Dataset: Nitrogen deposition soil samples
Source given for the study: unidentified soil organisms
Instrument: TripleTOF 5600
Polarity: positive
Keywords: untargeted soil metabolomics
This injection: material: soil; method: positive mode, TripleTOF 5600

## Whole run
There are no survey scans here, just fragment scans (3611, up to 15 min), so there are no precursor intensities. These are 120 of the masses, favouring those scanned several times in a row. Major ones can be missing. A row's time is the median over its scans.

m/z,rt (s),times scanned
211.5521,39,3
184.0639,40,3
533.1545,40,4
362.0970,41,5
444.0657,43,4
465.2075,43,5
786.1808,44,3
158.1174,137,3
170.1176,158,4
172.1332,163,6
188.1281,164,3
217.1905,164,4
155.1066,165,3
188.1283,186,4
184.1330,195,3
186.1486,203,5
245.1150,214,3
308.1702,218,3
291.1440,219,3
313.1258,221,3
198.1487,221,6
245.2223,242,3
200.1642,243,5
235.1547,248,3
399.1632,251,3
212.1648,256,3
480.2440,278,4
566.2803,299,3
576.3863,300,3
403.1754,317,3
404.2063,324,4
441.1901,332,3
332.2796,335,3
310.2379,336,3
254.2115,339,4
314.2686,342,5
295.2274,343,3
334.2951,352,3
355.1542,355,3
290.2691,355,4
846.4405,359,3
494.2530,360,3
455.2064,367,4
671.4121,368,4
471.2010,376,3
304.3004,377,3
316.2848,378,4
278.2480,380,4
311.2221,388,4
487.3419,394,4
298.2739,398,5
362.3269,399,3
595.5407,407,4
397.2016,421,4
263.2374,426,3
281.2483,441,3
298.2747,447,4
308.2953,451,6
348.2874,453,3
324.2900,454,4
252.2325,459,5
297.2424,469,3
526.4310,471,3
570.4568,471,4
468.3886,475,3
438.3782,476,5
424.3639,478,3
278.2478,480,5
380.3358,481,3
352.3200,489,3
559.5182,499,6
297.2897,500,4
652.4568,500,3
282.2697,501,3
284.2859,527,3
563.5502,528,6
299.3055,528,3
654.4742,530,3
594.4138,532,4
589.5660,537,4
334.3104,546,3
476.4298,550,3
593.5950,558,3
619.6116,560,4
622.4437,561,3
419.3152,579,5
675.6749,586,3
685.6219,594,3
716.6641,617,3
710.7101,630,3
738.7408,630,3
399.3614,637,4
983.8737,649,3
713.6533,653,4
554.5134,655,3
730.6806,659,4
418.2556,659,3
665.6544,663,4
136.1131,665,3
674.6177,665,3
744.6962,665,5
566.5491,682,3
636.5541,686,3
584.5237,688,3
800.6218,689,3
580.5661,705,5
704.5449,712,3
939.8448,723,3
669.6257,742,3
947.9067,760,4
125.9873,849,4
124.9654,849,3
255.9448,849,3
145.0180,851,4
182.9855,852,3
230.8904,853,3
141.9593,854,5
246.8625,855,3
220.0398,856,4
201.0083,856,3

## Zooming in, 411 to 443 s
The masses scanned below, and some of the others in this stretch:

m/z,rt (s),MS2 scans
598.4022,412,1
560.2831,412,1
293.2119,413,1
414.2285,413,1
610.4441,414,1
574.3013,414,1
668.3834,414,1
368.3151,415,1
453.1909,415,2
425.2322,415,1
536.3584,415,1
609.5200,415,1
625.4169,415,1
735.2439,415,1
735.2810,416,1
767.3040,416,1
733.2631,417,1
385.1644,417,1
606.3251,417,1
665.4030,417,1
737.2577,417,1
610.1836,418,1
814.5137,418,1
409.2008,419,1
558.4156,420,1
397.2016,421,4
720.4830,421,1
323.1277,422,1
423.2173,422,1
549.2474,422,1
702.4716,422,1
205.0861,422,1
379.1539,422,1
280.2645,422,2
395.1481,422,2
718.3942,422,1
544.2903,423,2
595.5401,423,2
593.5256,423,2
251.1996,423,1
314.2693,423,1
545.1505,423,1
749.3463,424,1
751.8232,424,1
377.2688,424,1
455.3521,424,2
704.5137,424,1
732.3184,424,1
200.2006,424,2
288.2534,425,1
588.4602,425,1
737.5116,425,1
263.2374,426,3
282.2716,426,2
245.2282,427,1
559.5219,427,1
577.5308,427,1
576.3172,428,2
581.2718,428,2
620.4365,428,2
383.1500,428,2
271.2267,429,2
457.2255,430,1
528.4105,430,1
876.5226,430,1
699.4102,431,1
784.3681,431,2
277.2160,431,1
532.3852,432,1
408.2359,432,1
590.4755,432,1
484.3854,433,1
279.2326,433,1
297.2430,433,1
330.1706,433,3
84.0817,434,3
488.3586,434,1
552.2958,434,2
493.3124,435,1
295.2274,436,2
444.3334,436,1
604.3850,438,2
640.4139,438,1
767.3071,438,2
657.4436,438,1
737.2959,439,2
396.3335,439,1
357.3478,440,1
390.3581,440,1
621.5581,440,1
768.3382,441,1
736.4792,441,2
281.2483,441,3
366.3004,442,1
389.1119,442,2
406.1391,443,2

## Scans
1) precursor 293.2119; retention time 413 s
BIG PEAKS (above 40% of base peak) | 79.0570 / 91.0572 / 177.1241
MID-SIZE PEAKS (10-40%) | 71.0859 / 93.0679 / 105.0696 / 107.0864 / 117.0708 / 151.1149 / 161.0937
Ion formula C18H29O3+; adduct and structure open. Some main peaks are unassigned, so the spectrum may be mixed.

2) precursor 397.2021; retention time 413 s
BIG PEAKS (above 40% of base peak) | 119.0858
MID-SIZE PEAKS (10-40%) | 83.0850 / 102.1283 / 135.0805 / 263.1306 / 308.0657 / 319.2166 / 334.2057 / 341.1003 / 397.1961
Ion formula probably C24H29O5+. A better scan would help confirm this.
Annotated peaks:
m/z 83.0850 C6H11+
m/z 119.0858 C9H11+
m/z 135.0805 C9H11O+
m/z 263.1306 C15H19O4+ (loss of C9H10O)

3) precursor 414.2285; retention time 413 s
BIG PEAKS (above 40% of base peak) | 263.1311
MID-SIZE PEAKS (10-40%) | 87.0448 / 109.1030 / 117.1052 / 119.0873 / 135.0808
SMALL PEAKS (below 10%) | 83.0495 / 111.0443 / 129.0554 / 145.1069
Ion formula C24H32NO5+; adduct and structure open. A better scan would help confirm this.
Annotated peaks:
m/z 83.0495 C5H7O+
m/z 87.0448 C4H7O2+
m/z 109.1030 C8H13+
m/z 111.0443 C6H7O2+
m/z 119.0873 C9H11+
m/z 135.0808 C9H11O+

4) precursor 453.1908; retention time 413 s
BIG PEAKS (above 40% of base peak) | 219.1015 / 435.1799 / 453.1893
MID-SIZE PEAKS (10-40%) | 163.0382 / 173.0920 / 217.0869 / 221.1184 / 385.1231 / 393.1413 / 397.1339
Likely formula C26H28O7 ([M+H]+, ion C26H29O7+).
Annotated peaks:
m/z 163.0382 C9H7O3+
m/z 217.0869 C13H13O3+
m/z 219.1015 C13H15O3+
m/z 221.1184 C13H17O3+
m/z 435.1799 C26H27O6+ (loss of H2O)
m/z 453.1893 C26H29O7+ (precursor)

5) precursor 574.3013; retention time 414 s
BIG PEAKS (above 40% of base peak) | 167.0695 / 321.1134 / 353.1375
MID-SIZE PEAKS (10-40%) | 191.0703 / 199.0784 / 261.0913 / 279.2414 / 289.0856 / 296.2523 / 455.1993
Ion formula C31H44NO9+; adduct and structure open.
Annotated peaks:
m/z 167.0695 C9H11O3+
m/z 191.0703 C11H11O3+
m/z 261.0913 C18H13O2+
m/z 289.0856 C19H13O3+
m/z 353.1375 C21H21O5+

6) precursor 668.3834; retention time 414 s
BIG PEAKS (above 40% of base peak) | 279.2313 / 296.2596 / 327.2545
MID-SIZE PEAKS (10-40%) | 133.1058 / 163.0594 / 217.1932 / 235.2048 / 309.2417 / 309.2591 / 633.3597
No confident match or formula.

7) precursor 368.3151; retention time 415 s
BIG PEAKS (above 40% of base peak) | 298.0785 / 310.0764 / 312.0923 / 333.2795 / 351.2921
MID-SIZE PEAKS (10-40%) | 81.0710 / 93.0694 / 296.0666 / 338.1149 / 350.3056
Ion formula probably C22H42NO3+.

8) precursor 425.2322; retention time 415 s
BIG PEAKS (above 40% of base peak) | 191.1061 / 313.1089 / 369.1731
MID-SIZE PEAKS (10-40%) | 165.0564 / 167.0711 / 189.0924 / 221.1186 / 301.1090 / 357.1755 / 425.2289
Level 3: C26H32O5 | [M+H]+ | Licoricidin or isomer | COc1c(CC=C(C)C)c(O)cc2c1CC(c1ccc(O)c(CC=C(C)C)c1O)CO2.
Annotated peaks:
m/z 165.0564 C9H9O3+
m/z 167.0711 C9H11O3+
m/z 189.0924 C12H13O2+
m/z 191.1061 C12H15O2+
m/z 221.1186 C13H17O3+
m/z 301.1090 C17H17O5+ (loss of C9H16)
m/z 313.1089 C18H17O5+ (loss of C8H16)
m/z 369.1731 C22H25O5+ (loss of C4H8)
m/z 425.2289 C26H33O5+ (precursor)

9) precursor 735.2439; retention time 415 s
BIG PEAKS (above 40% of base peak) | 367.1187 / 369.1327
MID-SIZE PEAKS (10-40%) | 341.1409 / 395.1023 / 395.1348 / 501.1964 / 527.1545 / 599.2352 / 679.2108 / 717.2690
Candidate ion formulas, none certain: C30H43N2O19+ 0.10.

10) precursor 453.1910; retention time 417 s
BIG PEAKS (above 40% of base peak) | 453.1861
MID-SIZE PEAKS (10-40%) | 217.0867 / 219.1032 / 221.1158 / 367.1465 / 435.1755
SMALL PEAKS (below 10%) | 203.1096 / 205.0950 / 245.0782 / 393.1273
No confident match or formula.

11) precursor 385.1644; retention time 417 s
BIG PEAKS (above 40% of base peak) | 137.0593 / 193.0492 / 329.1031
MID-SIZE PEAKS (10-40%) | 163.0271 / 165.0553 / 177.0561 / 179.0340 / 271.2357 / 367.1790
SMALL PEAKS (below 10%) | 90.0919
Tentatively COc1ccc(C2COc3cc(OC)c(CC=C(C)C)c(O)c3C2=O)c(O)c1 or a related isomer (C22H24O6, [M+H]+).
Annotated peaks:
m/z 137.0593 C8H9O2+
m/z 165.0553 C9H9O3+
m/z 177.0561 C10H9O3+
m/z 179.0340 C9H7O4+
m/z 193.0492 C10H9O4+ (loss of C12H16O2)
m/z 329.1031 C18H17O6+ (loss of C4H8)

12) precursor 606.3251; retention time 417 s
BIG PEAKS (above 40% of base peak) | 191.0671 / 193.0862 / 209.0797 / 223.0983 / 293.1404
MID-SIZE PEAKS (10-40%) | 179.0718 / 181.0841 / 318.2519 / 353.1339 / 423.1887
Ion formula C32H48NO10+; adduct and structure open.
Annotated peaks:
m/z 179.0718 C10H11O3+
m/z 193.0862 C11H13O3+
m/z 209.0797 C11H13O4+
m/z 223.0983 C12H15O4+
m/z 293.1404 C16H21O5+

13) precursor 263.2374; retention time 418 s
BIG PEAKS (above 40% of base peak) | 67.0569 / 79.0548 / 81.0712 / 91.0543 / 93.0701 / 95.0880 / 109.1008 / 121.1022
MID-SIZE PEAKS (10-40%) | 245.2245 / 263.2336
Ion formula C18H31O+; adduct and structure open.
Annotated peaks:
m/z 79.0548 C6H7+ (loss of C12H24O)
m/z 81.0712 C6H9+ (loss of C12H22O)
m/z 91.0543 C7H7+ (loss of C11H24O)
m/z 93.0701 C7H9+ (loss of C11H22O)
m/z 109.1008 C8H13+ (loss of C10H18O)
m/z 121.1022 C9H13+ (loss of C9H18O)
m/z 245.2245 C18H29+ (loss of H2O)

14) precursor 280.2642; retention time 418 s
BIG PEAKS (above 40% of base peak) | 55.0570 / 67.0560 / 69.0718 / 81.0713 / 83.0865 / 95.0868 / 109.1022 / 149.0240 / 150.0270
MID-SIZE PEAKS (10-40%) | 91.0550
A weak lead: FA 18:2 amide, C18H33NO, [M+H]+.
Annotated peaks:
m/z 67.0560 C5H7+
m/z 81.0713 C6H9+ (loss of C12H25NO)
m/z 83.0865 C6H11+ (loss of C12H23NO)
m/z 91.0550 C7H7+
m/z 95.0868 C7H11+ (loss of C11H23NO)
m/z 109.1022 C8H13+ (loss of C10H21NO)

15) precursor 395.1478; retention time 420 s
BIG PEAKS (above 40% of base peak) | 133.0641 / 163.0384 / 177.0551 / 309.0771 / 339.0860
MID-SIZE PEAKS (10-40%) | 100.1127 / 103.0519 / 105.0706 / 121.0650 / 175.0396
Ion formula probably C23H23O6+.
Annotated peaks:
m/z 105.0706 C8H9+
m/z 121.0650 C8H9O+
m/z 133.0641 C9H9O+
m/z 163.0384 C9H7O3+
m/z 175.0396 C10H7O3+
m/z 177.0551 C10H9O3+
m/z 309.0771 C18H13O5+ (loss of C5H10O)
m/z 339.0860 C19H15O6+ (loss of C4H8)
Structure candidates for C23H22O6 [M+H]+, most likely first:
COc1ccc2c(c1CC=C(C)C)OC1COc3cc4c(cc3C1C2=O)OCO4 (in silico): 13%
not listed: 87%

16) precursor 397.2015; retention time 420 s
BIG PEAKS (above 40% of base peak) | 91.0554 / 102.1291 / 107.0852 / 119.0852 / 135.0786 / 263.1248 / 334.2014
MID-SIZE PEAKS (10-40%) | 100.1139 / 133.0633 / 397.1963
Ion formula C24H29O5+; adduct and structure open. A better scan would help confirm this. Some main peaks are unassigned, so the spectrum may be mixed.

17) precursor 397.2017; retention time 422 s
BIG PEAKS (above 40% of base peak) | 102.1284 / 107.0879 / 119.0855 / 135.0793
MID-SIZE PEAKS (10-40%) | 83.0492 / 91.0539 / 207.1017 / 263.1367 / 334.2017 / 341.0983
Ion formula probably C24H29O5+.
Annotated peaks:
m/z 83.0492 C5H7O+
m/z 91.0539 C7H7+
m/z 119.0855 C9H11+
m/z 135.0793 C9H11O+
m/z 207.1017 C12H15O3+ (loss of C12H14O2)

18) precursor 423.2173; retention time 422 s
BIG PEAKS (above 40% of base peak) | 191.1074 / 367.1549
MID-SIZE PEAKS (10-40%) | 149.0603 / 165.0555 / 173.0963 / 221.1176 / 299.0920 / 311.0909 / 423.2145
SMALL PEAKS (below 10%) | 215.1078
Ion formula C26H31O5+; adduct and structure open.
Annotated peaks:
m/z 149.0603 C9H9O2+
m/z 165.0555 C9H9O3+
m/z 173.0963 C12H13O+
m/z 191.1074 C12H15O2+
m/z 215.1078 C14H15O2+
m/z 221.1176 C13H17O3+
m/z 299.0920 C17H15O5+ (loss of C9H16)
m/z 311.0909 C18H15O5+ (loss of C8H16)
m/z 367.1549 C22H23O5+ (loss of C4H8)
m/z 423.2145 C26H31O5+ (precursor)

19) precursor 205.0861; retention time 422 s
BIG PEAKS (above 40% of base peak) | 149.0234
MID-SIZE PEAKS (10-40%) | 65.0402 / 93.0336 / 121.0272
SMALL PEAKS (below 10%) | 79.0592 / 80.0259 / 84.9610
Ion formula C12H13O3+; adduct and structure open.
Annotated peaks:
m/z 65.0402 C5H5+ (loss of C7H8O3)
m/z 93.0336 C6H5O+ (loss of C6H8O2)
m/z 121.0272 C7H5O2+ (loss of C5H8O)
m/z 149.0234 C8H5O3+ (loss of C4H8)

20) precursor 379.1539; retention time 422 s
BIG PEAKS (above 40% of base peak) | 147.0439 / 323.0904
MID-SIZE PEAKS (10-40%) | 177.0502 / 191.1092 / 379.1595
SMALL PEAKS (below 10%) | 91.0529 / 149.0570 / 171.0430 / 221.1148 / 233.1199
Ion formula C23H23O5+; adduct and structure open.
Annotated peaks:
m/z 91.0529 C7H7+
m/z 147.0439 C9H7O2+
m/z 171.0430 C11H7O2+
m/z 233.1199 C14H17O3+ (loss of C9H6O2)
m/z 323.0904 C19H15O5+ (loss of C4H8)

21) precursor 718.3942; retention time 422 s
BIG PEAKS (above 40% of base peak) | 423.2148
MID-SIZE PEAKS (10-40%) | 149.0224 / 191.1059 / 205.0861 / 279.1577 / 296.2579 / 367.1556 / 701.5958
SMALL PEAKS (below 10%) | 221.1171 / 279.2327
Candidate ion formulas, none certain: C42H56NO9+ 0.09.

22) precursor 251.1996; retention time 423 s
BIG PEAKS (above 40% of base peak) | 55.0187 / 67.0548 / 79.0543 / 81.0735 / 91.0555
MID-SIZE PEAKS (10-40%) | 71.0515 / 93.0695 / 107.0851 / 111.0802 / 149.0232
Ion formula probably C16H27O2+.
Annotated peaks:
m/z 55.0187 C3H3O+ (loss of C13H24O)
m/z 67.0548 C5H7+ (loss of C11H20O2)
m/z 79.0543 C6H7+ (loss of C10H20O2)
m/z 91.0555 C7H7+ (loss of C9H20O2)
m/z 93.0695 C7H9+ (loss of C9H18O2)
m/z 107.0851 C8H11+ (loss of C8H16O2)
m/z 111.0802 C7H11O+ (loss of C9H16O)
Structure candidates for C16H26O2 [M+H]+, most likely first:
3E,8Z,11Z-Tetradecatrienyl acetate, CCC=CCC=CCCCC=CCCOC(C)=O: 14%
not listed: 86%

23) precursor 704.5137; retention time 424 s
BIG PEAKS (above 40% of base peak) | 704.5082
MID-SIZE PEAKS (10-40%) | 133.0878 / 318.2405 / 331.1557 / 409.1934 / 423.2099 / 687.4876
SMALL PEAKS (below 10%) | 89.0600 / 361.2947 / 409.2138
Precursor loses NH3 to 687.4876. Small ions: 89.0600 C4H9O2+.

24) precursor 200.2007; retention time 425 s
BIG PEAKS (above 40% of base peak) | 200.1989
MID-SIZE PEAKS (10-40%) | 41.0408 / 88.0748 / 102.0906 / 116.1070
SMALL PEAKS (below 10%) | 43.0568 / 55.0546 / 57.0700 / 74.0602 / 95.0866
Small ions: 88.0748 C4H10NO+, 74.0602 C3H8NO+, 57.0700 C4H9+, 55.0546 C4H7+.

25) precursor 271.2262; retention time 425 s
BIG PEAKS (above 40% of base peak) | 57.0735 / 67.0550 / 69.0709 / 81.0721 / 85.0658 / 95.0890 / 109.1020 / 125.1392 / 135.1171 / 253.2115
Ion formula probably C16H31O3+.
Annotated peaks:
m/z 67.0550 C5H7+
m/z 69.0709 C5H9+
m/z 85.0658 C5H9O+ (loss of C11H22O2)
m/z 109.1020 C8H13+ (loss of C8H18O3)
m/z 135.1171 C10H15+

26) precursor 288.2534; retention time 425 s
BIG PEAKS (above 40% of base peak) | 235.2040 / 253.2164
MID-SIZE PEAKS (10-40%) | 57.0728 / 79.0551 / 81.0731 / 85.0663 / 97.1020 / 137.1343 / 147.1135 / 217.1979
Ion formula C16H34NO3+; adduct and structure open.
Annotated peaks:
m/z 79.0551 C6H7+
m/z 85.0663 C5H9O+
m/z 97.1020 C7H13+ (loss of C9H21NO3)
m/z 137.1343 C10H17+
m/z 235.2040 C16H27O+ (loss of 2 H2O + NH3)
m/z 253.2164 C16H29O2+ (loss of H2O + NH3)

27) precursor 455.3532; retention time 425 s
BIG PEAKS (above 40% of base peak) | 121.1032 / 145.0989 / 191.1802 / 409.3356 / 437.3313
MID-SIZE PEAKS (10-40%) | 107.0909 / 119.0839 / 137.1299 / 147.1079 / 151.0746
Likely formula C30H46O3 ([M+H]+, ion C30H47O3+).

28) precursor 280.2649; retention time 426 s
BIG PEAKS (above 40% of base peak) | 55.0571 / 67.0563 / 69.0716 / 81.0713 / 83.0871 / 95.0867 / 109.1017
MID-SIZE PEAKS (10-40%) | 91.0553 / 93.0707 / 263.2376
Ion formula C18H34NO+; adduct and structure open.
Annotated peaks:
m/z 69.0716 C5H9+
m/z 81.0713 C6H9+ (loss of C12H25NO)
m/z 83.0871 C6H11+ (loss of C12H23NO)
m/z 91.0553 C7H7+
m/z 93.0707 C7H9+ (loss of C11H25NO)
m/z 95.0867 C7H11+ (loss of C11H23NO)
m/z 109.1017 C8H13+ (loss of C10H21NO)
m/z 263.2376 C18H31O+ (loss of NH3)

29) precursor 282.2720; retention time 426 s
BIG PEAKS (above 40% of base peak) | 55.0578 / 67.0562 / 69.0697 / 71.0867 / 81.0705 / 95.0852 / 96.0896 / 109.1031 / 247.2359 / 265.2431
Precursor loses H2O + NH3 to 247.2359. Small ions: 81.0705 C6H9+, 71.0867 C5H11+, 69.0697 C5H9+.

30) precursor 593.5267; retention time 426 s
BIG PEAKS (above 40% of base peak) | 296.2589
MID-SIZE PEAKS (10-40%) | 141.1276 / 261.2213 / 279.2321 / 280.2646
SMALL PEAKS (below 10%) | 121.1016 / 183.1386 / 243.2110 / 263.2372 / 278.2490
Candidate ion formulas, none certain: C36H69N2O4+ 0.21.

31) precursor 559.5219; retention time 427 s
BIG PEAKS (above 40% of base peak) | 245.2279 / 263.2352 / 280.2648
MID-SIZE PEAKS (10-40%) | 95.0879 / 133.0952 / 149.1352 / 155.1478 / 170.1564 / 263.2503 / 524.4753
Ion formula C36H67N2O2+; adduct and structure open.
Annotated peaks:
m/z 245.2279 C18H29+
m/z 263.2352 C18H31O+
m/z 263.2503 C17H31N2+
m/z 280.2648 C18H34NO+

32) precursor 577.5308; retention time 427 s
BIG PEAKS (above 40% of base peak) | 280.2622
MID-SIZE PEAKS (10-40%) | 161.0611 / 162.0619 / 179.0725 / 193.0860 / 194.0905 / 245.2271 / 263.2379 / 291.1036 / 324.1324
Ion formula C36H69N2O3+; adduct and structure open. Another ion of the same compound would help confirm this.
Annotated peaks:
m/z 161.0611 C10H9O2+
m/z 193.0860 C11H13O3+
m/z 245.2271 C18H29+
m/z 263.2379 C18H31O+
m/z 280.2622 C18H34NO+

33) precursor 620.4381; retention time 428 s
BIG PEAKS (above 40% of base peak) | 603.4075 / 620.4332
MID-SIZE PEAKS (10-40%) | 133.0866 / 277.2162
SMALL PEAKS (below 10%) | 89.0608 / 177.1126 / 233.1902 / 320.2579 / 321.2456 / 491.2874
Tentatively Igepal CA, CC(C)(C)CC(C)(C)c1ccc(OCCOCCOCCOCCOCCOCCOCCOCCOCCO)cc1 (C32H58O10, [M+NH4]+). Likely class: Benzene and substituted derivatives.
Annotated peaks:
m/z 89.0608 C4H9O2+
m/z 133.0866 C6H13O3+
m/z 177.1126 C8H17O4+
m/z 233.1902 C16H25O+
m/z 277.2162 C18H29O2+
m/z 320.2579 C20H34NO2+
m/z 491.2874 C24H43O10+ (loss of C8H19N)
m/z 603.4075 C32H59O10+ (loss of NH3)
m/z 620.4332 C32H62NO10+ (precursor)
Structure candidates for C32H58O10 [M+NH4]+, most likely first:
Igepal CA, CC(C)(C)CC(C)(C)c1ccc(OCCOCCOCCOCCOCCOCCOCCOCCOCCO)cc1: 56%
CCCCCCCCc1ccc(OCCOCCOCCOCCOCCOCCOCCOCCOCCO)cc1: 13%
not listed: 31%

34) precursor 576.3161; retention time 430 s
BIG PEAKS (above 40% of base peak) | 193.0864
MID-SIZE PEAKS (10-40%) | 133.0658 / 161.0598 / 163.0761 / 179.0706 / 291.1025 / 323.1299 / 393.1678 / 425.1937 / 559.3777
Likely formula C31H42O9 ([M+NH4]+, ion C31H46NO9+).
Annotated peaks:
m/z 133.0658 C9H9O+
m/z 161.0598 C10H9O2+
m/z 163.0761 C10H11O2+
m/z 179.0706 C10H11O3+
m/z 193.0864 C11H13O3+
m/z 291.1025 C19H15O3+
Structure candidates for C31H42O9 [M+NH4]+, most likely first:
COc1cc(C(OC)C(COC(=O)CC(C)C)Oc2ccc(C=CCOC(=O)CC(C)C)cc2OC)ccc1O: 13%
not listed: 87%

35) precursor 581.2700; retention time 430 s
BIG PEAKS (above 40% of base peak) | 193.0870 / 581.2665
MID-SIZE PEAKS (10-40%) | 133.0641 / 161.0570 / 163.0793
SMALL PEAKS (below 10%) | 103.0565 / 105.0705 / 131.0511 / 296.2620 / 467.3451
Elutes with scan 34, and together they fit one molecule, C31H42O9, as [M+NH4]+ there and [M+Na]+ here. Tentatively COc1cc(C(OC)C(COC(=O)CC(C)C)Oc2ccc(C=CCOC(=O)CC(C)C)cc2OC)ccc1O (C31H42O9, [M+Na]+). Likely class: Phenols.
Annotated peaks:
m/z 105.0705 C8H9+
m/z 131.0511 C9H7O+
m/z 161.0570 C8H10NaO2+
m/z 193.0870 C11H13O3+
m/z 581.2665 C31H42NaO9+ (precursor)
Structure candidates for C31H42O9 [M+Na]+, most likely first:
COc1cc(C(OC)C(COC(=O)CC(C)C)Oc2ccc(C=CCOC(=O)CC(C)C)cc2OC)ccc1O: 52%
not listed: 48%

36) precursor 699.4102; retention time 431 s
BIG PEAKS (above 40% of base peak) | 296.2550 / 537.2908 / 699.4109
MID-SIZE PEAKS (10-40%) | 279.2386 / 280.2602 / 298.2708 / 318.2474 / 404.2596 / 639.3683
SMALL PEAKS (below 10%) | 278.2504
Candidate ion formulas, none certain: C42H53F2N4O3+ 0.31.

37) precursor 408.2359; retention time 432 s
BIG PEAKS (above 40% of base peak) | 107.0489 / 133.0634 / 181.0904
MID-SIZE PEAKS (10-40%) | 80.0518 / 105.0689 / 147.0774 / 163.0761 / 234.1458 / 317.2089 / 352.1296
Ion formula C22H34NO6+; adduct and structure open.
Annotated peaks:
m/z 105.0689 C8H9+
m/z 107.0489 C7H7O+
m/z 163.0761 C10H11O2+
m/z 317.2089 C20H29O3+ (loss of C2H5NO3)

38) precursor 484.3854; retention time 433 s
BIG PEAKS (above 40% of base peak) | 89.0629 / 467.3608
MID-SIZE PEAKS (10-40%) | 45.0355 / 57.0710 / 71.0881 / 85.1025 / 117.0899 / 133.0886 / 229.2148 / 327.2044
Ion formula C24H54NO8+; adduct and structure open.
Annotated peaks:
m/z 57.0710 C4H9+
m/z 85.1025 C6H13+
m/z 117.0899 C6H13O2+
m/z 229.2148 C14H29O2+
m/z 327.2044 C14H31O8+ (loss of C10H23N)
m/z 467.3608 C24H51O8+ (loss of NH3)

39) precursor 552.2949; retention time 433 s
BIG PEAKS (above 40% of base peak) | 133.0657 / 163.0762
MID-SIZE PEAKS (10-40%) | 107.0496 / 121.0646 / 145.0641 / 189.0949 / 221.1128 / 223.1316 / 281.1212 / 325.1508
Ion formula probably C32H42NO7+.
Annotated peaks:
m/z 107.0496 C7H7O+
m/z 121.0646 C8H9O+
m/z 133.0657 C9H9O+
m/z 145.0641 C10H9O+
m/z 163.0762 C10H11O2+
m/z 223.1316 C13H19O3+

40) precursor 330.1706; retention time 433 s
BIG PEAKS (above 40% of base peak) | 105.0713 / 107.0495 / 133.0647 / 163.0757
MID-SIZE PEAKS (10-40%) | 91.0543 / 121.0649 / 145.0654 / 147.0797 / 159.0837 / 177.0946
Tentatively c1cc(OCC2CO2)ccc1Cc1ccc(OCC2CO2)cc1 or a related isomer (C19H20O4, [M+NH4]+). Likely class: Benzene and substituted derivatives.
Annotated peaks:
m/z 91.0543 C7H7+
m/z 105.0713 C8H9+
m/z 107.0495 C7H7O+
m/z 121.0649 C8H9O+
m/z 133.0647 C9H9O+ (loss of C10H15NO3)
m/z 145.0654 C10H9O+ (loss of C9H15NO3)
m/z 147.0797 C10H11O+ (loss of C9H13NO3)
m/z 163.0757 C10H11O2+ (loss of C9H13NO2)
Structure candidates for C19H20O4 [M+NH4]+, most likely first:
c1cc(OCC2CO2)ccc1Cc1ccc(OCC2CO2)cc1: 30%
c1ccc(OCC2CO2)c(Cc2ccccc2OCC2CO2)c1: 12%
c1ccc(OCC2CO2)c(Cc2ccc(OCC3CO3)cc2)c1: 7%
not listed: 51%

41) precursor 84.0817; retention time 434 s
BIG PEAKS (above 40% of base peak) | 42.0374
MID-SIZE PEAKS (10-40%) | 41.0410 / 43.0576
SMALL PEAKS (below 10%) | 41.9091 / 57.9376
Ion formula C5H10N+; adduct and structure open. A better scan would help confirm this. Some main peaks are unassigned, so the spectrum may be mixed.

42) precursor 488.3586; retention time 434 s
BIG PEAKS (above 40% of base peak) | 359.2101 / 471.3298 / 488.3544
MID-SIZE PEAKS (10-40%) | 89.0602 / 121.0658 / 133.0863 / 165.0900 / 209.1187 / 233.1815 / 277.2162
Likely CC(C)(C)CC(C)(C)c1ccc(OCCOCCOCCOCCOCCOCCO)cc1 (C26H46O7, [M+NH4]+).
Annotated peaks:
m/z 121.0658 C8H9O+
m/z 165.0900 C10H13O2+
m/z 209.1187 C12H17O3+
m/z 359.2101 C18H31O7+ (piece *c1ccc(OCCOCCOCCOCCOCCOCCO)cc1)
m/z 471.3298 C26H47O7+ (loss of NH3)
m/z 488.3544 C26H50NO7+ (precursor)
Structure candidates for C26H46O7 [M+NH4]+, most likely first:
CC(C)(C)CC(C)(C)c1ccc(OCCOCCOCCOCCOCCOCCO)cc1: 76%
not listed: 24%

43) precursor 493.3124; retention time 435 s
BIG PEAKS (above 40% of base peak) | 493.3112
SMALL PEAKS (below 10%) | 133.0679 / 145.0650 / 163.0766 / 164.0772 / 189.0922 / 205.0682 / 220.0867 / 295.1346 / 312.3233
Elutes with scan 42, and the two masses fit one molecule, C26H46O7, as [M+NH4]+ there and [M+Na]+ here. So this ion is probably C26H46NaO7+.

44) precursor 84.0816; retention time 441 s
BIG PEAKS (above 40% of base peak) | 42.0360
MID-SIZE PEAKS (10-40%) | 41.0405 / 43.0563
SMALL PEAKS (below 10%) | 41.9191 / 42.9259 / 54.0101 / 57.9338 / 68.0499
Ion formula C5H10N+; adduct and structure open. A better scan would help confirm this. Some main peaks are unassigned, so the spectrum may be mixed.

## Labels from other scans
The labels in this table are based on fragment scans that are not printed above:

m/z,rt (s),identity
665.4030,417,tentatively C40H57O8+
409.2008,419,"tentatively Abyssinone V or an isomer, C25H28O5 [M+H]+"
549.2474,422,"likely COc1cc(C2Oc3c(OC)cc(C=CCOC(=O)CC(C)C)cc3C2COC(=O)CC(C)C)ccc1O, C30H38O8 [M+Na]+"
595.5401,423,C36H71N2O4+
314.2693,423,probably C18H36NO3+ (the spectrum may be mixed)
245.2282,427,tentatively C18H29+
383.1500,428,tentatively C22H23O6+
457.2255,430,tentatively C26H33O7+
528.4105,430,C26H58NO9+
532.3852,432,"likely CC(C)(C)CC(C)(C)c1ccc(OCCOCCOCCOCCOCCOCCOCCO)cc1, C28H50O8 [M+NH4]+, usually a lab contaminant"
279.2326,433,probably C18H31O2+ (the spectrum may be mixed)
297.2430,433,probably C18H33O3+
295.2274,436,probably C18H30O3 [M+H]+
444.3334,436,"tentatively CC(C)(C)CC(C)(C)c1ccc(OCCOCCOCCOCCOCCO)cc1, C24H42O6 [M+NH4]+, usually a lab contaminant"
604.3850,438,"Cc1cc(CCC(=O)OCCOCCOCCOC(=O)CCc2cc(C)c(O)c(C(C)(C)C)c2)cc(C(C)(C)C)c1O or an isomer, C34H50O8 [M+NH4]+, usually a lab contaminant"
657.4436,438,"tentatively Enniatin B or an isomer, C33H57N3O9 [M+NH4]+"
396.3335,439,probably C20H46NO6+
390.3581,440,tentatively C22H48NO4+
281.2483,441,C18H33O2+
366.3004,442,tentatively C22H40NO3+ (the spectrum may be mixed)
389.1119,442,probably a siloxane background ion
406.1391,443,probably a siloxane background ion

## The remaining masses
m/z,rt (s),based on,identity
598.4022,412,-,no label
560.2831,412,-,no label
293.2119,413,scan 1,probably C18H29O3+ (the spectrum may be mixed)
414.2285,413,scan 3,probably C24H32NO5+
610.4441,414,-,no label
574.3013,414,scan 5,C31H44NO9+
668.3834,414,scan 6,no label
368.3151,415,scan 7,tentatively C22H42NO3+
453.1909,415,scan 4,probably C26H28O7 [M+H]+
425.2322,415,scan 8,"tentatively Licoricidin or an isomer, C26H32O5 [M+H]+"
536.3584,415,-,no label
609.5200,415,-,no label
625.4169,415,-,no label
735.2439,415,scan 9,no label
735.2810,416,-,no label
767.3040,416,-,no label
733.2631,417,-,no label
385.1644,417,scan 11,"tentatively COc1ccc(C2COc3cc(OC)c(CC=C(C)C)c(O)c3C2=O)c(O)c1 or an isomer, C22H24O6 [M+H]+"
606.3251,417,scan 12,C32H48NO10+
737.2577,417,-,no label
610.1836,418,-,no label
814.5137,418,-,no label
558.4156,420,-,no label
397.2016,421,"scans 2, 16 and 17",tentatively C24H29O5+
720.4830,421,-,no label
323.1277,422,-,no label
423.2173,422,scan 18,C26H31O5+
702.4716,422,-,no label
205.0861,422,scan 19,C12H13O3+
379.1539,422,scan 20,C23H23O5+
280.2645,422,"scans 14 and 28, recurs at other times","tentatively FA 18:2 amide, C18H33NO [M+H]+ (perhaps background, or a peak's tail)"
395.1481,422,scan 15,tentatively C23H23O6+
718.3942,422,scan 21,no label
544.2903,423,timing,probably [M+NH4]+ of the molecule that gives 549.2474 (C30H38O8)
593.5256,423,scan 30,no label
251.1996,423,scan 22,tentatively C16H27O2+
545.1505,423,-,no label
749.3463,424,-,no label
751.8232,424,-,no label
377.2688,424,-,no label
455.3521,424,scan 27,probably C30H46O3 [M+H]+
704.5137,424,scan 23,no label
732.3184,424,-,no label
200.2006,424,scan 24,no label
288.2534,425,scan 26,C16H34NO3+
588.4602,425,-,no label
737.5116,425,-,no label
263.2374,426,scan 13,C18H31O+
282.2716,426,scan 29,no label
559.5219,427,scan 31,C36H67N2O2+
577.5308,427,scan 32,probably C36H69N2O3+
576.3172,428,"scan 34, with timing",probably [M+NH4]+ of the molecule that gives 581.2718 (C31H42O9)
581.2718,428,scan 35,"tentatively COc1cc(C(OC)C(COC(=O)CC(C)C)Oc2ccc(C=CCOC(=O)CC(C)C)cc2OC)ccc1O, C31H42O9 [M+Na]+"
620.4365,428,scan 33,"tentatively Igepal CA, C32H58O10 [M+NH4]+, usually a lab contaminant"
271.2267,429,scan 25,tentatively C16H31O3+
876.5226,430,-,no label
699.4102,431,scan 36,no label
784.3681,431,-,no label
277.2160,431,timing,probably [M+H-H2O]+ of the molecule that gives 295.2274 (C18H30O3)
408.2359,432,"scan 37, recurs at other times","C22H34NO6+ (perhaps background, or a peak's tail)"
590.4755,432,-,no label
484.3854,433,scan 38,C24H54NO8+
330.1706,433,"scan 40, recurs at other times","tentatively c1cc(OCC2CO2)ccc1Cc1ccc(OCC2CO2)cc1 or an isomer, C19H20O4 [M+NH4]+, usually a lab contaminant (perhaps background, or a peak's tail)"
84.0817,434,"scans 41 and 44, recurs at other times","probably C5H10N+ (the spectrum may be mixed) (perhaps background, or a peak's tail)"
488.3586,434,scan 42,"likely CC(C)(C)CC(C)(C)c1ccc(OCCOCCOCCOCCOCCOCCO)cc1, C26H46O7 [M+NH4]+, usually a lab contaminant"
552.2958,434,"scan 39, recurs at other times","tentatively C32H42NO7+ (perhaps background, or a peak's tail)"
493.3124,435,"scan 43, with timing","probably [M+Na]+ of the molecule that gives 488.3586 (C26H46O7), usually a lab contaminant"
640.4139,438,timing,probably [M+H]+ of the molecule that gives 657.4436 (tentatively Enniatin B or an isomer)
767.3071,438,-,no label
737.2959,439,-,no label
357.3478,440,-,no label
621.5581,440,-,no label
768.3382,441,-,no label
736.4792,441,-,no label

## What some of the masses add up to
- At 422 s, 2 masses probably come from one molecule, likely COc1cc(C2Oc3c(OC)cc(C=CCOC(=O)CC(C)C)cc3C2COC(=O)CC(C)C)ccc1O (C30H38O8): 549.2474 [M+Na]+ and 544.2903 [M+NH4]+.
- At 428 s, 2 masses probably come from one molecule, tentatively COc1cc(C(OC)C(COC(=O)CC(C)C)Oc2ccc(C=CCOC(=O)CC(C)C)cc2OC)ccc1O (C31H42O9): 581.2718 [M+Na]+ and 576.3172 [M+NH4]+.
- At 434 s, 2 masses probably come from one molecule, likely CC(C)(C)CC(C)(C)c1ccc(OCCOCCOCCOCCOCCOCCO)cc1 (C26H46O7), usually a lab contaminant: 488.3586 [M+NH4]+ and 493.3124 [M+Na]+.
- At 436 s, 2 masses probably come from one molecule, C18H30O3: 295.2274 [M+H]+ and 277.2160 [M+H-H2O]+.
- At 438 s, 2 masses probably come from one molecule, tentatively Enniatin B or an isomer (C33H57N3O9): 657.4436 [M+NH4]+ and 640.4139 [M+H]+.